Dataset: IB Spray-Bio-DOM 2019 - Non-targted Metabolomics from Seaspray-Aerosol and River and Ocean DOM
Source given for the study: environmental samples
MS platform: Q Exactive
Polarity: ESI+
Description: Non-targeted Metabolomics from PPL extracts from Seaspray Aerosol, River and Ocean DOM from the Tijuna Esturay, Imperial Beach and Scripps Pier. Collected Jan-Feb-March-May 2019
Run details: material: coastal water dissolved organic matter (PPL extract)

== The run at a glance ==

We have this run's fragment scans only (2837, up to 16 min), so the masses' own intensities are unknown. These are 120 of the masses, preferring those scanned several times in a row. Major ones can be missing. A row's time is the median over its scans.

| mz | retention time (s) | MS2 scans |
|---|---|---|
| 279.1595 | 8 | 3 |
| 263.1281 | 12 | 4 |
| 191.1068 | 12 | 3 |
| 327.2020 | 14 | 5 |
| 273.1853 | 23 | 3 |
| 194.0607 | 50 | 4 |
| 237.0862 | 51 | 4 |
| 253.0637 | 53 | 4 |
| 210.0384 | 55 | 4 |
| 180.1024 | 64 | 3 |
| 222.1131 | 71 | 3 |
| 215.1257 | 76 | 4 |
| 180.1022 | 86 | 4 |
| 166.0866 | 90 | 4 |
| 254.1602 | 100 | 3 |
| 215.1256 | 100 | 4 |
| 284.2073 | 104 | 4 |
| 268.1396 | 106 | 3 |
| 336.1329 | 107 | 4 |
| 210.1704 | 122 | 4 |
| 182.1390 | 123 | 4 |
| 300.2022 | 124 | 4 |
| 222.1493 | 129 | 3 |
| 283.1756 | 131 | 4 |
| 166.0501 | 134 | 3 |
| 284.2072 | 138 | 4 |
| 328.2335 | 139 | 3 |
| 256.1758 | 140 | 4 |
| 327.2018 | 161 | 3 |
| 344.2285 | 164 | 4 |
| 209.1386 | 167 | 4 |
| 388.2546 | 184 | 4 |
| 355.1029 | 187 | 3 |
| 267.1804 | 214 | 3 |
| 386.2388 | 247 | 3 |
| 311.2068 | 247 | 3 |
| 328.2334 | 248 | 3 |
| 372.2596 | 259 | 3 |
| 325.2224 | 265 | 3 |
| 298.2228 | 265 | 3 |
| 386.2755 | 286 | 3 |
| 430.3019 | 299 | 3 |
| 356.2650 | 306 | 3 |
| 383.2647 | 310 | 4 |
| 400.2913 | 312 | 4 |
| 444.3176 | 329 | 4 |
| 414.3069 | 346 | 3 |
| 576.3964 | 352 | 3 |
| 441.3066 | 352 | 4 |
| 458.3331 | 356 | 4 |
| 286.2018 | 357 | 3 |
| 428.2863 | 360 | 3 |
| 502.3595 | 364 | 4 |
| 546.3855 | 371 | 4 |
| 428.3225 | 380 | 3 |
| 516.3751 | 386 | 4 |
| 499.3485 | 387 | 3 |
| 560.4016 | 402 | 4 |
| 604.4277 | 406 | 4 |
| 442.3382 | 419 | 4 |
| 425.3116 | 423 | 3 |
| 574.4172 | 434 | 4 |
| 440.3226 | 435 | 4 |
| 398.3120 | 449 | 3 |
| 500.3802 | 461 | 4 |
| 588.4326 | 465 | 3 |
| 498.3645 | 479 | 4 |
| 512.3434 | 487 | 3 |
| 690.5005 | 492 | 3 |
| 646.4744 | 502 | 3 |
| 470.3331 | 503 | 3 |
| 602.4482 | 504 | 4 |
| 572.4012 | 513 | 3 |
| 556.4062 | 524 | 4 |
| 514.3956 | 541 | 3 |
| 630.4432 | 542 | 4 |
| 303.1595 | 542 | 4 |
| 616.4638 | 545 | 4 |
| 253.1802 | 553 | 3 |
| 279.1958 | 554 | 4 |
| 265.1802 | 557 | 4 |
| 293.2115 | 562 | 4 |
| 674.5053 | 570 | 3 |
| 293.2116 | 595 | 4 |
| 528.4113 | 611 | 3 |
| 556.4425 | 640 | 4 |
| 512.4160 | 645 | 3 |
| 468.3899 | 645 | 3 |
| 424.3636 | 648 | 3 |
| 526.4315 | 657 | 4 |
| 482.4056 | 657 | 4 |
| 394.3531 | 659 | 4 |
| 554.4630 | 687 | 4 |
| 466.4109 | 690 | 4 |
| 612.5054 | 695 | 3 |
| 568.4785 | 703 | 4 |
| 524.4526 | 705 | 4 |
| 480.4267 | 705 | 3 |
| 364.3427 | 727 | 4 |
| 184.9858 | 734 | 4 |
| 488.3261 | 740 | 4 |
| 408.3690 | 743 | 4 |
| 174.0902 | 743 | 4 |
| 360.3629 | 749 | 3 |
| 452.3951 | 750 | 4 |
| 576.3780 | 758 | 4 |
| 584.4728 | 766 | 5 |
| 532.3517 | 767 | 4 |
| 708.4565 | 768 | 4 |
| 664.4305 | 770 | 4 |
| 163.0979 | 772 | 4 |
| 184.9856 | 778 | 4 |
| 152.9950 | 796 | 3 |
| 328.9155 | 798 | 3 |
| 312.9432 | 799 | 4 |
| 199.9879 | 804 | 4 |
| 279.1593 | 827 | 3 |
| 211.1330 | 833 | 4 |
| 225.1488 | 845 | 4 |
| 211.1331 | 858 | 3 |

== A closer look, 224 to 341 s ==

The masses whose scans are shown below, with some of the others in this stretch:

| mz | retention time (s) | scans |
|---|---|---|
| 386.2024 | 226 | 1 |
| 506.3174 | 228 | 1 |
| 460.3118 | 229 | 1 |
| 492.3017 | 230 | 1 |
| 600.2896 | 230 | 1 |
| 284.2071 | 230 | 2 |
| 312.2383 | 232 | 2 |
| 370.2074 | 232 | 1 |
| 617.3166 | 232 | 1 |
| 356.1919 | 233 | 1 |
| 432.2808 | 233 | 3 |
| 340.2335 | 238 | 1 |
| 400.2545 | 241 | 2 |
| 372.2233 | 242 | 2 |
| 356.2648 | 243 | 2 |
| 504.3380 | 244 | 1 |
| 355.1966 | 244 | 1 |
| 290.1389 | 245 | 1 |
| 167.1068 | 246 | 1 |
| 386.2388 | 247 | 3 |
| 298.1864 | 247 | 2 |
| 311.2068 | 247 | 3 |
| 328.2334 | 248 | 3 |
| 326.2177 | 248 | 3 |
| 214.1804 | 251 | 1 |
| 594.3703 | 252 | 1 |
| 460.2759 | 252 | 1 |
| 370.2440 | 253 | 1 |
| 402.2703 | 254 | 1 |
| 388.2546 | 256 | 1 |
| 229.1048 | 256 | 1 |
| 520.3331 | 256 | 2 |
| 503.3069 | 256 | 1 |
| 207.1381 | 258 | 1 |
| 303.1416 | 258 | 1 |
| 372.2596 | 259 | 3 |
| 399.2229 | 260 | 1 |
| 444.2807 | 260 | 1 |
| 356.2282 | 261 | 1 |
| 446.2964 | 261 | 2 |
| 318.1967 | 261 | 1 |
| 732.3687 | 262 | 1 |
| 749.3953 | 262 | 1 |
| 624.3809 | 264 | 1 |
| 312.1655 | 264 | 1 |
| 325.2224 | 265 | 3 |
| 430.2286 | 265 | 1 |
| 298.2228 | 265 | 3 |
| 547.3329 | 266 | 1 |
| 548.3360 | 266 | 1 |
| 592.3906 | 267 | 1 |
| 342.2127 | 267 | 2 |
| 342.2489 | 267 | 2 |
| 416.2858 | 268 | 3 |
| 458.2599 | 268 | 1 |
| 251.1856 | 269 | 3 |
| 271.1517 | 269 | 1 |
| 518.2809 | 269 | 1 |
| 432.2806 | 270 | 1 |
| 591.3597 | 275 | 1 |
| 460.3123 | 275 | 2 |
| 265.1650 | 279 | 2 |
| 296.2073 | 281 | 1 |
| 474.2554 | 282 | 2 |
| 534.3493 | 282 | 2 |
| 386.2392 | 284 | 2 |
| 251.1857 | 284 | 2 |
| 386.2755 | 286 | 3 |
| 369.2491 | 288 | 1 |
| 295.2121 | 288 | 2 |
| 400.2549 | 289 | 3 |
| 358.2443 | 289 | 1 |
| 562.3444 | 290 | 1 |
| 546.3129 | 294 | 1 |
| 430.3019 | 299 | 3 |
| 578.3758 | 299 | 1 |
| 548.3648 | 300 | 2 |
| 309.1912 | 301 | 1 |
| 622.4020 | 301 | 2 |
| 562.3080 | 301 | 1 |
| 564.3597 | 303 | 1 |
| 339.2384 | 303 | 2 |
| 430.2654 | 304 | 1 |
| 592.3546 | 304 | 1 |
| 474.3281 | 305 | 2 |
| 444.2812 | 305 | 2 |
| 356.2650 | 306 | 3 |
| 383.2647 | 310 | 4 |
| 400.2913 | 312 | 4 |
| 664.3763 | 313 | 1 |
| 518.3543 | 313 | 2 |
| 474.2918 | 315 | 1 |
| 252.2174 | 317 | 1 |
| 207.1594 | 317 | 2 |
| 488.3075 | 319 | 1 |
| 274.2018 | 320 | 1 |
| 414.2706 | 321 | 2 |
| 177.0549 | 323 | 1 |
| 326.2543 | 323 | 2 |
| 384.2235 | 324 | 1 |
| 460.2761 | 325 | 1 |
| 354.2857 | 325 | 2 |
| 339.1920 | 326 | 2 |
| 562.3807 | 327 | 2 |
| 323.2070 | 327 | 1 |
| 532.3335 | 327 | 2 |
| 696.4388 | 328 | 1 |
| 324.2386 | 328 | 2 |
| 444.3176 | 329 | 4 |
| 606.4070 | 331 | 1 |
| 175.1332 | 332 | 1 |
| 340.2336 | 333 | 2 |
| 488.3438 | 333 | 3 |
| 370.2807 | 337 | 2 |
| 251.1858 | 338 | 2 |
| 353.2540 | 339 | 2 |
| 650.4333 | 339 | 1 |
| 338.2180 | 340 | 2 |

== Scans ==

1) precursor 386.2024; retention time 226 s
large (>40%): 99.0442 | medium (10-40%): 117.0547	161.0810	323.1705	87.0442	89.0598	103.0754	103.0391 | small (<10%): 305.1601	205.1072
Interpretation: Likely formula C15H28O10 ([M+NH4]+, ion C15H32NO10+). Estimated probability 0.95.
Annotated peaks: 323.1705 C14H27O8+ (loss of CH5NO2); 305.1601 C14H25O7+; 205.1072 C9H17O5+; 161.0810 C7H13O4+; 117.0547 C5H9O3+; 103.0754 C5H11O2+; 103.0391 C4H7O3+; 99.0442 C5H7O2+; 89.0598 C4H9O2+; 87.0442 C4H7O2+

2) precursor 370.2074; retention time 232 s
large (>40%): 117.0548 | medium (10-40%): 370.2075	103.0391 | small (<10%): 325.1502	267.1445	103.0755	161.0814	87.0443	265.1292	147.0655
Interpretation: Likely formula C15H28O9 ([M+NH4]+, ion C15H32NO9+). Estimated probability 0.94. Class: Carboxylic acids and derivatives.
Structure candidates for C15H28O9 [M+NH4]+, most likely first: COC(=O)CCOCCOCCOCCOCCOCC(=O)OC 0.18; COC(=O)CCOCCOCCOCCOCCOCCC(=O)O 0.13; CCOC(=O)COCCOCCOCCOCCOCC(=O)OC (in silico) 0.09; not listed 0.60
Annotated peaks: 370.2075 C15H32NO9+ (precursor); 325.1502 C13H25O9+ (loss of C2H7N); 267.1445 C11H23O7+; 161.0814 C7H13O4+; 117.0548 C5H9O3+; 103.0755 C5H11O2+; 103.0391 C4H7O3+; 87.0443 C4H7O2+

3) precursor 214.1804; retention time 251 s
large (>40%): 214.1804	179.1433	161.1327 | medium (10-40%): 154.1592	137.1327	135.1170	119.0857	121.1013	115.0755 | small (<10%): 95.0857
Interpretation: Ion formula C12H24NO2+; adduct and structure open. Estimated probability 1.00.
Annotated peaks: 214.1804 C12H24NO2+ (precursor); 179.1433 C12H19O+ (loss of H2O + NH3); 161.1327 C12H17+ (loss of 2 H2O + NH3); 154.1592 C10H20N+ (loss of C2H4O2); 137.1327 C10H17+ (loss of C2H7NO2); 135.1170 C10H15+; 121.1013 C9H13+; 119.0857 C9H11+; 115.0755 C6H11O2+ (loss of C6H13N); 95.0857 C7H11+

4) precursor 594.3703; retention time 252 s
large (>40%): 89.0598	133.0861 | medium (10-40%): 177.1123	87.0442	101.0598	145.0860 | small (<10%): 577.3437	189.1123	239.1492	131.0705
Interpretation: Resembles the [M+NH4]+ spectrum of dodecaethylene glycol (OCCOCCOCCOCCOCCOCCOCCOCCOCCOCCOCCOCCO, m/z 564.3590); the precursor differs by +CH2O. That gives C25H52O14 ([M+NH4]+). The link is tentative.
Annotated peaks: 577.3437 C25H53O14+ (loss of NH3); 177.1123 C8H17O4+; 131.0705 C6H11O3+; 89.0598 C4H9O2+; 87.0442 C4H7O2+

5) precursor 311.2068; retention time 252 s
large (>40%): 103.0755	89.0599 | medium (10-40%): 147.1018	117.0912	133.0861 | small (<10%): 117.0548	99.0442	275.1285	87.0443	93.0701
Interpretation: Likely formula C14H30O7 ([M+H]+, ion C14H31O7+). Estimated probability 0.96.
Annotated peaks: 147.1018 C7H15O3+; 117.0912 C6H13O2+; 117.0548 C5H9O3+; 103.0755 C5H11O2+; 99.0442 C5H7O2+; 93.0701 C7H9+; 89.0599 C4H9O2+; 87.0443 C4H7O2+

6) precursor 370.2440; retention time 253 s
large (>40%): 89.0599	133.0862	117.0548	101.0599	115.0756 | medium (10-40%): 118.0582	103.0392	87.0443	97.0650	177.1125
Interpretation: Likely formula C16H32O8 ([M+NH4]+, ion C16H36NO8+). Estimated probability 0.96.
Annotated peaks: 177.1125 C8H17O4+; 117.0548 C5H9O3+; 115.0756 C6H11O2+; 103.0392 C4H7O3+; 101.0599 C5H9O2+; 97.0650 C6H9O+; 89.0599 C4H9O2+; 87.0443 C4H7O2+

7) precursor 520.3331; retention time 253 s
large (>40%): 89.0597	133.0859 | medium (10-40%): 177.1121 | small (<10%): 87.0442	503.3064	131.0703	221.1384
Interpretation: Level 2: undecaethylene glycol | C22H46O12 | [M+NH4]+ | OCCOCCOCCOCCOCCOCCOCCOCCOCCOCCOCCO.
Annotated peaks: 503.3064 C22H47O12+ (loss of NH3); 221.1384 C10H21O5+; 177.1121 C8H17O4+; 131.0703 C6H11O3+; 89.0597 C4H9O2+; 87.0442 C4H7O2+

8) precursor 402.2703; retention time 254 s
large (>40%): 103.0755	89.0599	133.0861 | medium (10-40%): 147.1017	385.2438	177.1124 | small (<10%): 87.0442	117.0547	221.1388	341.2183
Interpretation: Likely COCCOCCOCCOCCOCCOCCOCCOCCO (C17H36O9, [M+NH4]+). Estimated probability 0.77.
Structure candidates for C17H36O9 [M+NH4]+, most likely first: COCCOCCOCCOCCOCCOCCOCCOCCO 0.77; not listed 0.23
Annotated peaks: 385.2438 C17H37O9+ (loss of NH3); 177.1124 C8H17O4+; 147.1017 C7H15O3+; 117.0547 C5H9O3+; 103.0755 C5H11O2+; 89.0599 C4H9O2+; 87.0442 C4H7O2+

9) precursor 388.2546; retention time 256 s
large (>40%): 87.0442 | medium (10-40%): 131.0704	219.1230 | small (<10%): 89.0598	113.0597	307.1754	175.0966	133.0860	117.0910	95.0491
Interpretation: [M+NH4]+ of C16H34O9; best candidate, uncertain: Octaethylene glycol, OCCOCCOCCOCCOCCOCCOCCOCCO. Estimated probability 0.66.
Structure candidates for C16H34O9 [M+NH4]+, most likely first: Octaethylene glycol, OCCOCCOCCOCCOCCOCCOCCOCCO 0.66; not listed 0.34
Annotated peaks: 307.1754 C14H27O7+; 175.0966 C8H15O4+; 131.0704 C6H11O3+; 113.0597 C6H9O2+; 89.0598 C4H9O2+; 87.0442 C4H7O2+

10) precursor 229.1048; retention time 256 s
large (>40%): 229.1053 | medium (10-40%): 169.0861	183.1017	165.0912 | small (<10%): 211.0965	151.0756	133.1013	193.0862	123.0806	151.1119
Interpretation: Likely formula C9H18O5 ([M+Na]+, ion C9H18NaO5+). Another ion of the same compound would help confirm this. Estimated probability 0.87.
Annotated peaks: 229.1053 C9H18NaO5+ (precursor); 169.0861 C9H13O3+; 151.0756 C9H11O2+; 123.0806 C8H11O+

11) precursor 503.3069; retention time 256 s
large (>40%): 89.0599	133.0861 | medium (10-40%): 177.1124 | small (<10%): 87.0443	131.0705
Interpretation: Elutes with scan 7, and together they fit one molecule, C22H46O12, as [M+NH4]+ there and [M+H]+ here. [M+H]+, C22H46O12, OCCOCCOCCOCCOCCOCCOCCOCCOCCOCCOCCO, undecaethylene glycol [level 2].
Annotated peaks: 177.1124 C8H17O4+; 131.0705 C6H11O3+; 89.0599 C4H9O2+; 87.0443 C4H7O2+

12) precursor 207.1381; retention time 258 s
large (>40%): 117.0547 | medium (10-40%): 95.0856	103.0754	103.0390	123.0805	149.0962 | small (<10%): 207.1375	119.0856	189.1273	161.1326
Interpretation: Ion formula C13H19O2+; adduct and structure open. Much of the strong signal is not assigned to this ion.

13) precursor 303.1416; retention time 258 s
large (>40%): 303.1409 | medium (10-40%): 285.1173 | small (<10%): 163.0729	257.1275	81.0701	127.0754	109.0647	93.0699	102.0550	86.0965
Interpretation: Small ions: 127.0754 C7H11O2+, 109.0647 C7H9O+, 102.0550 C4H8NO2+, 93.0699 C7H9+, 86.0965 C5H12N+, 81.0701 C6H9+.

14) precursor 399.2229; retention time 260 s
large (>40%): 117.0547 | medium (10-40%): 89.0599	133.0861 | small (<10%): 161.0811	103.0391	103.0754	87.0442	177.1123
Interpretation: [M+H]+ of C17H34O10; best candidate, uncertain: COC(=O)COCCOCCOCCOCCOCCOCCOCCO. Estimated probability 0.60.
Structure candidates for C17H34O10 [M+H]+, most likely first: COC(=O)COCCOCCOCCOCCOCCOCCOCCO 0.60; O=C(O)CCOCCOCCOCCOCCOCCOCCOCCO 0.05; not listed 0.35
Annotated peaks: 161.0811 C7H13O4+; 117.0547 C5H9O3+; 103.0754 C5H11O2+; 103.0391 C4H7O3+; 89.0599 C4H9O2+

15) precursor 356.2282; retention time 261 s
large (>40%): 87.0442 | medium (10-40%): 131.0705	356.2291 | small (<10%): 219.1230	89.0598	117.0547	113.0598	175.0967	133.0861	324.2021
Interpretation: Likely formula C15H30O8 ([M+NH4]+, ion C15H34NO8+). Estimated probability 0.81.
Annotated peaks: 356.2291 C15H34NO8+ (precursor); 324.2021 C14H30NO7+ (loss of CH4O); 175.0967 C8H15O4+; 131.0705 C6H11O3+; 117.0547 C5H9O3+; 113.0598 C6H9O2+; 89.0598 C4H9O2+; 87.0442 C4H7O2+

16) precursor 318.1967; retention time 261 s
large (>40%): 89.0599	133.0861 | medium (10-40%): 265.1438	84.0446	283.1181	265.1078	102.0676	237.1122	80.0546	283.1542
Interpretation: Small ions: 89.0599 C4H9O2+, 84.0446 C4H6NO+.

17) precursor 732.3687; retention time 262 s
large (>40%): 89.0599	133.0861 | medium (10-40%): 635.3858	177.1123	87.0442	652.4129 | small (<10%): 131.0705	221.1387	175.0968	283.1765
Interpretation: [M+NH4]+ of C28H58O18S; best candidate, uncertain: O=S(=O)(O)OCCOCCOCCOCCOCCOCCOCCOCCOCCOCCOCCOCCOCCOCCO. Estimated probability 0.68.
Structure candidates for C28H58O18S [M+NH4]+, most likely first: O=S(=O)(O)OCCOCCOCCOCCOCCOCCOCCOCCOCCOCCOCCOCCOCCOCCO 0.68; not listed 0.32
Annotated peaks: 635.3858 C28H59O15+ (loss of H3NO3S); 177.1123 C8H17O4+; 131.0705 C6H11O3+; 89.0599 C4H9O2+; 87.0442 C4H7O2+

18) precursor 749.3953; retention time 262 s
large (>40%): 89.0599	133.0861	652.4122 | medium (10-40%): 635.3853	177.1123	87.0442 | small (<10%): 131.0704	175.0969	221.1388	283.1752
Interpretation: Tentative composition C28H65N2O18S+. Another ion of the same compound would help confirm this. Estimated probability 0.76.
Annotated peaks: 177.1123 C8H17O4+; 131.0704 C6H11O3+; 89.0599 C4H9O2+; 87.0442 C4H7O2+

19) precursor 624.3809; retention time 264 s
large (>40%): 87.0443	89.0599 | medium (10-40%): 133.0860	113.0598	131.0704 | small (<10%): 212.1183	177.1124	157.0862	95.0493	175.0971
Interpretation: Tentative composition C26H58NO15+. Another ion of the same compound would help confirm this. Estimated probability 0.62.
Annotated peaks: 177.1124 C8H17O4+; 175.0971 C8H15O4+; 157.0862 C8H13O3+; 131.0704 C6H11O3+; 113.0598 C6H9O2+; 95.0493 C6H7O+; 89.0599 C4H9O2+; 87.0443 C4H7O2+

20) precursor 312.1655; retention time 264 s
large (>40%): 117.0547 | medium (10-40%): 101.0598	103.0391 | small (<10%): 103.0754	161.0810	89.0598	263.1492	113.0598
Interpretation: Likely formula C12H22O8 ([M+NH4]+, ion C12H26NO8+). Estimated probability 0.97.
Annotated peaks: 161.0810 C7H13O4+; 117.0547 C5H9O3+; 103.0754 C5H11O2+; 103.0391 C4H7O3+; 101.0598 C5H9O2+; 89.0598 C4H9O2+

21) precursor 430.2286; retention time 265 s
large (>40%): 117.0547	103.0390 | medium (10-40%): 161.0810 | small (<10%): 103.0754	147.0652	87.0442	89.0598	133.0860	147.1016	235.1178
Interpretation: Likely COC(=O)COCCOCCOCCOCCOCCOCCOCC(=O)O (C17H32O11, [M+NH4]+). Estimated probability 0.74. Class: Carboxylic acids and derivatives.
Structure candidates for C17H32O11 [M+NH4]+, most likely first: COC(=O)COCCOCCOCCOCCOCCOCCOCC(=O)O 0.74; not listed 0.26
Annotated peaks: 161.0810 C7H13O4+; 147.0652 C6H11O4+; 117.0547 C5H9O3+; 103.0754 C5H11O2+; 103.0390 C4H7O3+; 87.0442 C4H7O2+

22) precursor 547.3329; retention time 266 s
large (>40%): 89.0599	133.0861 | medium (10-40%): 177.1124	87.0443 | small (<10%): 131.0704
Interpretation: Likely dodecaethylene glycol, OCCOCCOCCOCCOCCOCCOCCOCCOCCOCCOCCOCCO (C24H50O13, [M+H]+). Estimated probability 0.84.
Structure candidates for C24H50O13 [M+H]+, most likely first: dodecaethylene glycol, OCCOCCOCCOCCOCCOCCOCCOCCOCCOCCOCCOCCO 0.84; not listed 0.16
Annotated peaks: 177.1124 C8H17O4+; 89.0599 C4H9O2+; 87.0443 C4H7O2+

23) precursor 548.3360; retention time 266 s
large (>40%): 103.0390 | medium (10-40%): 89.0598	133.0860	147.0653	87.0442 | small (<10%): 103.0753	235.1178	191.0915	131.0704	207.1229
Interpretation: Likely dodecaethylene glycol, OCCOCCOCCOCCOCCOCCOCCOCCOCCOCCOCCOCCO (C24H50O13, [M+H]+). What was isolated is the M+1 isotope of that ion. Estimated probability 0.75.

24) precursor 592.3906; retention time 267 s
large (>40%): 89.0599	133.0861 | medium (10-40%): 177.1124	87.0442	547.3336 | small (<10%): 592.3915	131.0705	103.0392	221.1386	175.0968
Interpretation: Likely formula C26H54O13 ([M+NH4]+, ion C26H58NO13+). Estimated probability 0.77.
Structure candidates for C26H54O13 [M+NH4]+, most likely first: CCOCCOCCOCCOCCOCCOCCOCCOCCOCCOCCOCCOCCO 0.43; OCCOCCOCCOCCOCCOCCCCOCCOCCOCCOCCOCCOCCO 0.05; not listed 0.52
Annotated peaks: 592.3915 C26H58NO13+ (precursor); 547.3336 C24H51O13+ (loss of C2H7N); 177.1124 C8H17O4+; 131.0705 C6H11O3+; 103.0392 C4H7O3+; 89.0599 C4H9O2+; 87.0442 C4H7O2+

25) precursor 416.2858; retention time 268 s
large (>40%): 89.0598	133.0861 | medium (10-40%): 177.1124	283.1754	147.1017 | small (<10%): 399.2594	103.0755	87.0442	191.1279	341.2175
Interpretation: Likely formula C18H38O9 ([M+NH4]+, ion C18H42NO9+). Estimated probability 0.79. Class: Organooxygen compounds.
Structure candidates for C18H38O9 [M+NH4]+, most likely first: 3,6,9,12,15,18,21,24-octaoxahexacosan-1-ol, CCOCCOCCOCCOCCOCCOCCOCCOCCO 0.41; not listed 0.59
Annotated peaks: 399.2594 C18H39O9+ (loss of NH3); 283.1754 C12H27O7+; 191.1279 C9H19O4+; 177.1124 C8H17O4+; 147.1017 C7H15O3+; 103.0755 C5H11O2+; 89.0598 C4H9O2+; 87.0442 C4H7O2+

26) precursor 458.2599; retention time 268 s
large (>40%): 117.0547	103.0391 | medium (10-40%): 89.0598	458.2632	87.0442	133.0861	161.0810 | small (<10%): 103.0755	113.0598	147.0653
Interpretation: [M+NH4]+ of C19H36O11; a weak lead is COC(=O)CCOCCOCCOCCOCCOCCOCCOCC(=O)OC or something close to it. Estimated probability 0.51.
Structure candidates, most likely first: COC(=O)CCOCCOCCOCCOCCOCCOCCOCC(=O)OC as [M+NH4]+ 0.34; NOCCOCCOCCOCCOCCOCCOCCOCCOCCC(=O)O as [M+H]+ 0.16; COC(=O)CCOCCOCCOCCOCCOCCOCCOCCC(=O)O as [M+NH4]+ 0.03; not listed 0.47
Annotated peaks: 458.2632 C19H40NO11+ (precursor); 161.0810 C7H13O4+; 147.0653 C6H11O4+; 117.0547 C5H9O3+; 113.0598 C6H9O2+; 103.0755 C5H11O2+; 103.0391 C4H7O3+; 89.0598 C4H9O2+; 87.0442 C4H7O2+

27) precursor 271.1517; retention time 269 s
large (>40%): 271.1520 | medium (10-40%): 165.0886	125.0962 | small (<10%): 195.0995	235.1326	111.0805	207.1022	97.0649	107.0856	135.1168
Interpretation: Likely formula C12H24O5 ([M+Na]+, ion C12H24NaO5+). Another ion of the same compound would help confirm this. Estimated probability 0.80.
Annotated peaks: 271.1520 C12H24NaO5+ (precursor); 195.0995 C9H16NaO3+ (loss of C3H8O2); 165.0886 C8H14NaO2+; 135.1168 C10H15+; 125.0962 C8H13O+; 111.0805 C7H11O+; 107.0856 C8H11+; 97.0649 C6H9O+

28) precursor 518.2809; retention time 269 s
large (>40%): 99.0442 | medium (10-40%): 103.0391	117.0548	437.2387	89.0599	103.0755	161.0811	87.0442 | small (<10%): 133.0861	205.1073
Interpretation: Likely formula C21H40O13 ([M+NH4]+, ion C21H44NO13+). Estimated probability 0.95.
Annotated peaks: 437.2387 C20H37O10+; 205.1073 C9H17O5+; 161.0811 C7H13O4+; 117.0548 C5H9O3+; 103.0755 C5H11O2+; 103.0391 C4H7O3+; 99.0442 C5H7O2+; 89.0599 C4H9O2+; 87.0442 C4H7O2+

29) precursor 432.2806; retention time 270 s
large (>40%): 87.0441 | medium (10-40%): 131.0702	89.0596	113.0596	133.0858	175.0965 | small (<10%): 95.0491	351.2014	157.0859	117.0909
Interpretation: Likely Nonaethylene glycol, OCCOCCOCCOCCOCCOCCOCCOCCOCCO (C18H38O10, [M+NH4]+). Estimated probability 0.79.
Structure candidates for C18H38O10 [M+NH4]+, most likely first: Nonaethylene glycol, OCCOCCOCCOCCOCCOCCOCCOCCOCCO 0.79; not listed 0.21
Annotated peaks: 351.2014 C16H31O8+; 175.0965 C8H15O4+; 131.0702 C6H11O3+; 113.0596 C6H9O2+; 95.0491 C6H7O+; 89.0596 C4H9O2+; 87.0441 C4H7O2+

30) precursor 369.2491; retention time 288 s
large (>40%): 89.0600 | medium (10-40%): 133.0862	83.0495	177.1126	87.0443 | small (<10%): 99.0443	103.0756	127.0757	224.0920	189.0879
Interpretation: Tentative composition C17H37O8+. Estimated probability 0.65.
Annotated peaks: 177.1126 C8H17O4+; 127.0757 C7H11O2+; 103.0756 C5H11O2+; 99.0443 C5H7O2+; 89.0600 C4H9O2+; 87.0443 C4H7O2+; 83.0495 C5H7O+

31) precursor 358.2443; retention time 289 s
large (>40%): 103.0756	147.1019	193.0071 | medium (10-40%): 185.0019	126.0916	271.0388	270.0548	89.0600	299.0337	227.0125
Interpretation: Tentative composition C15H36NO8+.

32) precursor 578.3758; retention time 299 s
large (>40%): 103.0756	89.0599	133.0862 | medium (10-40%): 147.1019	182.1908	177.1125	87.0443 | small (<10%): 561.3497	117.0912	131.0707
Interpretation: Ion formula C25H56NO13+; adduct and structure open. Estimated probability 1.00.
Annotated peaks: 561.3497 C25H53O13+ (loss of NH3); 182.1908 C12H24N+; 177.1125 C8H17O4+; 147.1019 C7H15O3+; 117.0912 C6H13O2+; 103.0756 C5H11O2+; 89.0599 C4H9O2+; 87.0443 C4H7O2+

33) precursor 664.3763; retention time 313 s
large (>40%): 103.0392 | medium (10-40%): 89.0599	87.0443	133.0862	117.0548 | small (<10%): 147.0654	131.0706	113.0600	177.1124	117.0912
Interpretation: Likely formula C28H54O16 ([M+NH4]+, ion C28H58NO16+). Estimated probability 0.95. Class: Carboxylic acids and derivatives.
Structure candidates for C28H54O16 [M+NH4]+, most likely first: COC(=O)CCOCCOCCOCCOCCOCCOCCOCCOCCOCCOCCOCCOCC(=O)O 0.15; CC(=O)OCCOCCOCCOCCOCCOCCOCCOCCOCCOCCOCCOCCOCC(=O)O 0.11; COC(=O)COCCOCCOCCOCCOCCOCCOCCOCCOCCOCCOCCOCC(=O)OC 0.09; COC(=O)CCOCCOCCOCCOCCOCCOCCOCCOCCOCCOCCOCCOC(=O)OC (in silico) 0.03; not listed 0.62
Annotated peaks: 177.1124 C8H17O4+; 147.0654 C6H11O4+; 131.0706 C6H11O3+; 117.0912 C6H13O2+; 117.0548 C5H9O3+; 113.0600 C6H9O2+; 103.0392 C4H7O3+; 89.0599 C4H9O2+; 87.0443 C4H7O2+

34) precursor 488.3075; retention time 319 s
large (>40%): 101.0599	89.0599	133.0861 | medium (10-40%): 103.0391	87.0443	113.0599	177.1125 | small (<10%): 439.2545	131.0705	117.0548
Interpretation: Likely formula C21H42O11 ([M+NH4]+, ion C21H46NO11+). Estimated probability 0.97.
Annotated peaks: 439.2545 C20H39O10+; 177.1125 C8H17O4+; 131.0705 C6H11O3+; 113.0599 C6H9O2+; 103.0391 C4H7O3+; 101.0599 C5H9O2+; 89.0599 C4H9O2+; 87.0443 C4H7O2+

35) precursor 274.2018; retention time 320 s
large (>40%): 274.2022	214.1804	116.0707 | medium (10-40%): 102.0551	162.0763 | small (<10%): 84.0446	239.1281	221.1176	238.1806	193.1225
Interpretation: Ion formula C14H28NO4+; adduct and structure open. Estimated probability 1.00.
Annotated peaks: 274.2022 C14H28NO4+ (precursor); 214.1804 C12H24NO2+ (loss of C2H4O2); 162.0763 C6H12NO4+; 116.0707 C5H10NO2+; 102.0551 C4H8NO2+; 84.0446 C4H6NO+

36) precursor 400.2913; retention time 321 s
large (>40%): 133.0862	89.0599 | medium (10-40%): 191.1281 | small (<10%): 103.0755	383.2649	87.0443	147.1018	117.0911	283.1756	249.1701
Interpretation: Likely formula C18H38O8 ([M+NH4]+, ion C18H42NO8+). Estimated probability 0.97.
Structure candidates for C18H38O8 [M+NH4]+, most likely first: CC(O)COC(C)COC(C)COC(C)COCCOCCOCCO (in silico) 0.07; CC(CO)OCC(C)OCC(C)OCC(C)OCCOCCOCCO (in silico) 0.06; not listed 0.87
Annotated peaks: 383.2649 C18H39O8+ (loss of NH3); 191.1281 C9H19O4+; 147.1018 C7H15O3+; 103.0755 C5H11O2+; 89.0599 C4H9O2+; 87.0443 C4H7O2+

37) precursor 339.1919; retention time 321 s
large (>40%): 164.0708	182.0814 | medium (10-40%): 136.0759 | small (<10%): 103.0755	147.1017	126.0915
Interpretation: Formula only (level 4): C17H26N2O5, [M+H]+.
Annotated peaks: 182.0814 C9H12NO3+; 164.0708 C9H10NO2+; 147.1017 C7H15O3+; 136.0759 C8H10NO+; 103.0755 C5H11O2+

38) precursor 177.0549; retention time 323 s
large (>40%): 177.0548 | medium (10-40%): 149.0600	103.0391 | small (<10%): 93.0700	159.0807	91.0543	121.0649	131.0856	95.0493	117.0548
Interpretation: Ion formula C10H9O3+; adduct and structure open. Estimated probability 1.00.
Annotated peaks: 177.0548 C10H9O3+ (precursor); 149.0600 C9H9O2+ (loss of CO); 121.0649 C8H9O+ (loss of C2O2); 95.0493 C6H7O+ (loss of C4H2O2); 93.0700 C7H9+ (loss of C3O3); 91.0543 C7H7+ (loss of C3H2O3)

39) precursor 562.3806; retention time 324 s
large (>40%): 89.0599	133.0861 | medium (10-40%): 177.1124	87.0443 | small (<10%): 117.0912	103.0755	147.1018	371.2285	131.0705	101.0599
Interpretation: Likely formula C25H52O12 ([M+NH4]+, ion C25H56NO12+). Estimated probability 0.97. Class: Organooxygen compounds.
Structure candidates for C25H52O12 [M+NH4]+, most likely first: CC(C)OCCOCCOCCOCCOCCOCCOCCOCCOCCOCCOCCO 0.06; CCOCCOCCOCCOCCOCCOCCOCCOCCOCCOCCOCCOC 0.05; CC(COCCOCCOCCOCCOCCO)OCC(C)OCC(C)OCCOCCOCCO (in silico) 0.04; not listed 0.85
Annotated peaks: 371.2285 C16H35O9+; 177.1124 C8H17O4+; 147.1018 C7H15O3+; 131.0705 C6H11O3+; 117.0912 C6H13O2+; 103.0755 C5H11O2+; 89.0599 C4H9O2+; 87.0443 C4H7O2+

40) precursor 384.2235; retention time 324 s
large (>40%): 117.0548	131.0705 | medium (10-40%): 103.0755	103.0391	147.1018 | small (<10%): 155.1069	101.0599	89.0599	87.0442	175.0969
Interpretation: Likely formula C16H30O9 ([M+NH4]+, ion C16H34NO9+). Estimated probability 0.72.
Structure candidates for C16H30O9 [M+NH4]+, most likely first: CCOC(=O)COCCOCCOCCOCCOCC(=O)OCC 0.09; COC(=O)CCOCCOCCOCCOCCOCCC(=O)OC 0.04; not listed 0.87
Annotated peaks: 175.0969 C8H15O4+; 155.1069 C9H15O2+; 147.1018 C7H15O3+; 131.0705 C6H11O3+; 117.0548 C5H9O3+; 103.0755 C5H11O2+; 103.0391 C4H7O3+; 101.0599 C5H9O2+; 89.0599 C4H9O2+; 87.0442 C4H7O2+

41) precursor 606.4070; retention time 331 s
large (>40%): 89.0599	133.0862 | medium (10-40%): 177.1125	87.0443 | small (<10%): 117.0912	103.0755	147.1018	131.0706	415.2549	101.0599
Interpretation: Likely formula C27H56O13 ([M+NH4]+, ion C27H60NO13+). Estimated probability 0.99.
Annotated peaks: 415.2549 C18H39O10+; 177.1125 C8H17O4+; 147.1018 C7H15O3+; 131.0706 C6H11O3+; 117.0912 C6H13O2+; 103.0755 C5H11O2+; 89.0599 C4H9O2+; 87.0443 C4H7O2+

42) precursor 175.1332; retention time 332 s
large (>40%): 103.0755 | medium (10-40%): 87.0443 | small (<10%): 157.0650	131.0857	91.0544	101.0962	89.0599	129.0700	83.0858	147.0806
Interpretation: Ion formula C9H19O3+; adduct and structure open. Estimated probability 0.99.
Annotated peaks: 103.0755 C5H11O2+ (loss of C4H8O); 101.0962 C6H13O+ (loss of C3H6O2); 91.0544 C7H7+; 87.0443 C4H7O2+ (loss of C5H12O)

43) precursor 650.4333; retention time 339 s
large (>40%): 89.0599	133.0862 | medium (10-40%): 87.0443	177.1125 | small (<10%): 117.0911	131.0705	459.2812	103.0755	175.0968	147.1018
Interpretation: Likely formula C29H60O14 ([M+NH4]+, ion C29H64NO14+). Estimated probability 0.92.
Annotated peaks: 459.2812 C20H43O11+; 177.1125 C8H17O4+; 131.0705 C6H11O3+; 117.0911 C6H13O2+; 89.0599 C4H9O2+; 87.0443 C4H7O2+

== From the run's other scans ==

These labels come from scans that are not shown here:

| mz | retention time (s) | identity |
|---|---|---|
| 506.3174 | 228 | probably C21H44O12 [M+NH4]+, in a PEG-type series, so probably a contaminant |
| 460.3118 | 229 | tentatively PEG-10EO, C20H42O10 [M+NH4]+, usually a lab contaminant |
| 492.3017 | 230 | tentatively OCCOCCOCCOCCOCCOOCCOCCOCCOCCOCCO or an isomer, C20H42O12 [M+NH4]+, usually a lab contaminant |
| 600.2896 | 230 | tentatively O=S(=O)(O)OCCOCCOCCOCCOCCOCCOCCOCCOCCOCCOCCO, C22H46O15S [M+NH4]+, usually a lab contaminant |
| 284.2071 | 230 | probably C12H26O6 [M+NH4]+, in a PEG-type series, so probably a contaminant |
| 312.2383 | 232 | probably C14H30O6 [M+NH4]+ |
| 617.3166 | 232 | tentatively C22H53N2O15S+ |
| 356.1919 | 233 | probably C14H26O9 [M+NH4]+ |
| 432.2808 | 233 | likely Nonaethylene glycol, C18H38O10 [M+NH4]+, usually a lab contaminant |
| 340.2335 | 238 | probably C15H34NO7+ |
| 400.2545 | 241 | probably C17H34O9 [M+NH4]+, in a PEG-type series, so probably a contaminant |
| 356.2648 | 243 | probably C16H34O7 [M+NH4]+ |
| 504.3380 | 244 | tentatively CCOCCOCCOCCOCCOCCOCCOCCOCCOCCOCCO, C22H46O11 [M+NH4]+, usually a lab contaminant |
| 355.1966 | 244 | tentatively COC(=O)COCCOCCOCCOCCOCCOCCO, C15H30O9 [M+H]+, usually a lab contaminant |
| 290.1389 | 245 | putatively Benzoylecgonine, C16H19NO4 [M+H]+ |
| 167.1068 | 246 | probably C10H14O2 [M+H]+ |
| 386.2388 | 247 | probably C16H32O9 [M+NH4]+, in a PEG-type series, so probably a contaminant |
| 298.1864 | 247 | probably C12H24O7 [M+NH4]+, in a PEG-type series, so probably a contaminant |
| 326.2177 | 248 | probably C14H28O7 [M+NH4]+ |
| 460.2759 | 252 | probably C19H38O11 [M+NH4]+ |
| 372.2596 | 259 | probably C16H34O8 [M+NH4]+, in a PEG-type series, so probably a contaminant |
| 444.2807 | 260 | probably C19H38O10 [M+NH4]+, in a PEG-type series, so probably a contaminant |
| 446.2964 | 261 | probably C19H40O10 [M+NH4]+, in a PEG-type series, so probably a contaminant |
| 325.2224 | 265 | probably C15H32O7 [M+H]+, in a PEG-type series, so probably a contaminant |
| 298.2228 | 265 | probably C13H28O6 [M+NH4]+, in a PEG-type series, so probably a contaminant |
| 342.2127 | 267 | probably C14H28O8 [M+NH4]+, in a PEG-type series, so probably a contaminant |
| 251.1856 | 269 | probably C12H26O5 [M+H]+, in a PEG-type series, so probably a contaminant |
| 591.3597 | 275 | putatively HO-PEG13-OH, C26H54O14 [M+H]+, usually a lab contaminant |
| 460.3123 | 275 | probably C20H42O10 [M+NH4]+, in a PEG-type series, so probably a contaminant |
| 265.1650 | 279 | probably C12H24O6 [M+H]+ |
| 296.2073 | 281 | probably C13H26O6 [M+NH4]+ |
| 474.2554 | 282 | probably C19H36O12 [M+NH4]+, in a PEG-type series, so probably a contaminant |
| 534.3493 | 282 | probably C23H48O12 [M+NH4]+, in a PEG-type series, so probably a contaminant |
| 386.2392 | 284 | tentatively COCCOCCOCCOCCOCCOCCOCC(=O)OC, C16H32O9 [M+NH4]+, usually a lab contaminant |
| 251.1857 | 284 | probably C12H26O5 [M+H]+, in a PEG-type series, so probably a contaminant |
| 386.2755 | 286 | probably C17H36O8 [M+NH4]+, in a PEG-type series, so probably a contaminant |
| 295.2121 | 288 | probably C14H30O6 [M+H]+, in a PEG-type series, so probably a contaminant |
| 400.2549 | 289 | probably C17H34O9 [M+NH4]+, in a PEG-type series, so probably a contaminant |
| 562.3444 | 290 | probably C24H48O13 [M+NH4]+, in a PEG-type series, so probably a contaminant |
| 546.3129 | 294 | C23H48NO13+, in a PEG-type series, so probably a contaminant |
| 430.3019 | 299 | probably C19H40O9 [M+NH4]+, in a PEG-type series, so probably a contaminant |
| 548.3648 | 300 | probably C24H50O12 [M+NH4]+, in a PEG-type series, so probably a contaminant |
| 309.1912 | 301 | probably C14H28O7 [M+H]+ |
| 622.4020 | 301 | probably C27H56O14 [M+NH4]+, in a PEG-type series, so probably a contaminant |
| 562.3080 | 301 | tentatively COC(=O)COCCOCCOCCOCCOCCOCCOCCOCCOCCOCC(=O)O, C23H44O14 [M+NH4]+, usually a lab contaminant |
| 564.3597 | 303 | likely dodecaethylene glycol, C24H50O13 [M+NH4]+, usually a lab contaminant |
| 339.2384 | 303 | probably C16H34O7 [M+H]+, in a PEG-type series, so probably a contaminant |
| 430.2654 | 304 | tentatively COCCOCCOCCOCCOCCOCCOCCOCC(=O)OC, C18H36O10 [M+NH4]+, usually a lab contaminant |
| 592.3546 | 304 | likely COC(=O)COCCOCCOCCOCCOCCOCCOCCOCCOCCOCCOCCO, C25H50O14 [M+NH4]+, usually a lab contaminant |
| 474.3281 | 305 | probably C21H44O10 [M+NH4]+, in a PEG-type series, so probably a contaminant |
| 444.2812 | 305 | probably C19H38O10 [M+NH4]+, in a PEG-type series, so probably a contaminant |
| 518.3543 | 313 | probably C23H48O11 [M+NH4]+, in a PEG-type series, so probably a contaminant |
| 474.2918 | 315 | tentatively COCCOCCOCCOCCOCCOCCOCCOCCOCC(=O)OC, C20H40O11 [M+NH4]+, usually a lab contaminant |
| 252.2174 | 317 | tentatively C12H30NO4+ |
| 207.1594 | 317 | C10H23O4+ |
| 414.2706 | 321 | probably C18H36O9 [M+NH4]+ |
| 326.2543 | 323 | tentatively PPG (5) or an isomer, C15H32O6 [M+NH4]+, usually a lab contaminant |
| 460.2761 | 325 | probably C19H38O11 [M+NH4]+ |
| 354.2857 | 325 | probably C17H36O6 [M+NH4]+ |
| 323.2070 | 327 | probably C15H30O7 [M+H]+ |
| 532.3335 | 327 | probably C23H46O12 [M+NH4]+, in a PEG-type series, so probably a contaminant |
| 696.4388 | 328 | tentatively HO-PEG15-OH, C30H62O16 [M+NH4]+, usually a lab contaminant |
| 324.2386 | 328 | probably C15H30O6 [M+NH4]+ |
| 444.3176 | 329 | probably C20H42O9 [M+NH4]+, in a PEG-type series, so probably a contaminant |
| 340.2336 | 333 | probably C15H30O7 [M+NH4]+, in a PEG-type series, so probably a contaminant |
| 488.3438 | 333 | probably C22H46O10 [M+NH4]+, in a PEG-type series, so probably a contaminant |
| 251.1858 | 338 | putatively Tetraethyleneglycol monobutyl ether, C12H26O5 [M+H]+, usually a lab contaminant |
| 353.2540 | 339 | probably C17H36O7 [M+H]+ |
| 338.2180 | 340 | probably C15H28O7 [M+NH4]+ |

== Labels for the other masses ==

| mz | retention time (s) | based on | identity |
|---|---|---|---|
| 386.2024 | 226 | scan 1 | probably C15H28O10 [M+NH4]+ |
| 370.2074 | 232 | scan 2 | probably C15H28O9 [M+NH4]+, in a PEG-type series, so probably a contaminant |
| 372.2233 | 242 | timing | probably [M+NH4]+ of the molecule that gives 355.1966 (tentatively COC(=O)COCCOCCOCCOCCOCCOCCO), usually a lab contaminant |
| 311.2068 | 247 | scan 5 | probably C14H30O7 [M+H]+ |
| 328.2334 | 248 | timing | probably [M+NH4]+ of the molecule that gives 311.2068 (C14H30O7) |
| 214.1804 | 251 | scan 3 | C12H24NO2+ |
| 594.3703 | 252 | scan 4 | probably C25H52O14 [M+NH4]+, in a PEG-type series, so probably a contaminant |
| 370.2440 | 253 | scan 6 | probably C16H32O8 [M+NH4]+ |
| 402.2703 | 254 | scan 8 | likely COCCOCCOCCOCCOCCOCCOCCOCCO, C17H36O9 [M+NH4]+, usually a lab contaminant |
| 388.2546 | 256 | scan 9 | tentatively Octaethylene glycol, C16H34O9 [M+NH4]+, usually a lab contaminant |
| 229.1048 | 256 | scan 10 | probably C9H18O5 [M+Na]+ |
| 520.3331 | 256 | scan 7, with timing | probably [M+NH4]+ of the molecule that gives 503.3069 (putatively undecaethylene glycol), usually a lab contaminant |
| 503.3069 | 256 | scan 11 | putatively undecaethylene glycol, C22H46O12 [M+H]+, usually a lab contaminant |
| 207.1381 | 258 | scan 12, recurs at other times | probably C13H19O2+ (the spectrum may be mixed) (perhaps background, or a peak's tail) |
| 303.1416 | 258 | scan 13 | unknown |
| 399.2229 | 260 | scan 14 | tentatively COC(=O)COCCOCCOCCOCCOCCOCCOCCO, C17H34O10 [M+H]+, usually a lab contaminant |
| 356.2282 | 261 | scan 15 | probably C15H30O8 [M+NH4]+, in a PEG-type series, so probably a contaminant |
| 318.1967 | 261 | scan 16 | unknown |
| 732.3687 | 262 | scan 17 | tentatively O=S(=O)(O)OCCOCCOCCOCCOCCOCCOCCOCCOCCOCCOCCOCCOCCOCCO, C28H58O18S [M+NH4]+, usually a lab contaminant |
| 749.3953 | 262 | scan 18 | tentatively C28H65N2O18S+ |
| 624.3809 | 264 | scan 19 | tentatively C26H58NO15+ |
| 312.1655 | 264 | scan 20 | probably C12H22O8 [M+NH4]+ |
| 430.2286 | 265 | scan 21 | likely COC(=O)COCCOCCOCCOCCOCCOCCOCC(=O)O, C17H32O11 [M+NH4]+, usually a lab contaminant |
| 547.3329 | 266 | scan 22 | likely dodecaethylene glycol, C24H50O13 [M+H]+, usually a lab contaminant |
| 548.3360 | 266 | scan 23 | perhaps an isotope peak of C24H51O13+ |
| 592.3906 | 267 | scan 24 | probably C26H54O13 [M+NH4]+, in a PEG-type series, so probably a contaminant |
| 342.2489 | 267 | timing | probably [M+NH4]+ of the molecule that gives 325.2224 (C15H32O7), in a PEG-type series, so probably a contaminant |
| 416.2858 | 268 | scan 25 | probably C18H38O9 [M+NH4]+, in a PEG-type series, so probably a contaminant |
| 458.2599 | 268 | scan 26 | tentatively COC(=O)CCOCCOCCOCCOCCOCCOCCOCC(=O)OC or an isomer, C19H36O11 [M+NH4]+, usually a lab contaminant |
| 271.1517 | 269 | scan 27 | probably C12H24O5 [M+Na]+ |
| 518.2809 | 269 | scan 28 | probably C21H40O13 [M+NH4]+, in a PEG-type series, so probably a contaminant |
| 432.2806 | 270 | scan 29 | likely Nonaethylene glycol, C18H38O10 [M+NH4]+, usually a lab contaminant |
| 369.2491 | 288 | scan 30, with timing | probably [M+H]+ of the molecule that gives 386.2755 (C17H36O8), in a PEG-type series, so probably a contaminant |
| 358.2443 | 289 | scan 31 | tentatively C15H36NO8+ |
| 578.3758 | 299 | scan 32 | C25H56NO13+, in a PEG-type series, so probably a contaminant |
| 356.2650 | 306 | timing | probably [M+NH4]+ of the molecule that gives 339.2384 (C16H34O7), in a PEG-type series, so probably a contaminant |
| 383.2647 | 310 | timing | probably [M+H]+ of the molecule that gives 400.2913 (C18H38O8), in a PEG-type series, so probably a contaminant |
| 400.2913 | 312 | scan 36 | probably C18H38O8 [M+NH4]+, in a PEG-type series, so probably a contaminant |
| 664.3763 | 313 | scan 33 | probably C28H54O16 [M+NH4]+ |
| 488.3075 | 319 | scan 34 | probably C21H42O11 [M+NH4]+, in a PEG-type series, so probably a contaminant |
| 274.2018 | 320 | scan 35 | C14H28NO4+ |
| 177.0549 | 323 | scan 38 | C10H9O3+ |
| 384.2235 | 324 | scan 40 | probably C16H30O9 [M+NH4]+ |
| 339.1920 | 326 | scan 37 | probably C17H26N2O5 [M+H]+ |
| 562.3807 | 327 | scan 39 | probably C25H52O12 [M+NH4]+, in a PEG-type series, so probably a contaminant |
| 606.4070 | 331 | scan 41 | probably C27H56O13 [M+NH4]+, in a PEG-type series, so probably a contaminant |
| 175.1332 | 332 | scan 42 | C9H19O3+ |
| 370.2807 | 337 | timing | probably [M+NH4]+ of the molecule that gives 353.2540 (C17H36O7) |
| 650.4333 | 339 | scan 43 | probably C29H60O14 [M+NH4]+, in a PEG-type series, so probably a contaminant |

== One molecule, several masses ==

- At 244 s, 2 masses probably come from one molecule, tentatively COC(=O)COCCOCCOCCOCCOCCOCCO (C15H30O9), usually a lab contaminant: 355.1966 [M+H]+ and 372.2233 [M+NH4]+.
- At 247 s, 2 masses probably come from one molecule, C14H30O7: 311.2068 [M+H]+ and 328.2334 [M+NH4]+.
- At 256 s, 2 masses probably come from one molecule, putatively undecaethylene glycol (C22H46O12), usually a lab contaminant: 503.3069 [M+H]+ and 520.3331 [M+NH4]+.
- At 265 s, 2 masses probably come from one molecule, C15H32O7, in a PEG-type series, so probably a contaminant: 325.2224 [M+H]+ and 342.2489 [M+NH4]+.
- At 286 s, 2 masses probably come from one molecule, C17H36O8, in a PEG-type series, so probably a contaminant: 386.2755 [M+NH4]+ and 369.2491 [M+H]+.
- At 303 s, 2 masses probably come from one molecule, C16H34O7, in a PEG-type series, so probably a contaminant: 339.2384 [M+H]+ and 356.2650 [M+NH4]+.
- At 312 s, 2 masses probably come from one molecule, C18H38O8, in a PEG-type series, so probably a contaminant: 400.2913 [M+NH4]+ and 383.2647 [M+H]+.
- At 339 s, 2 masses probably come from one molecule, C17H36O7: 353.2540 [M+H]+ and 370.2807 [M+NH4]+.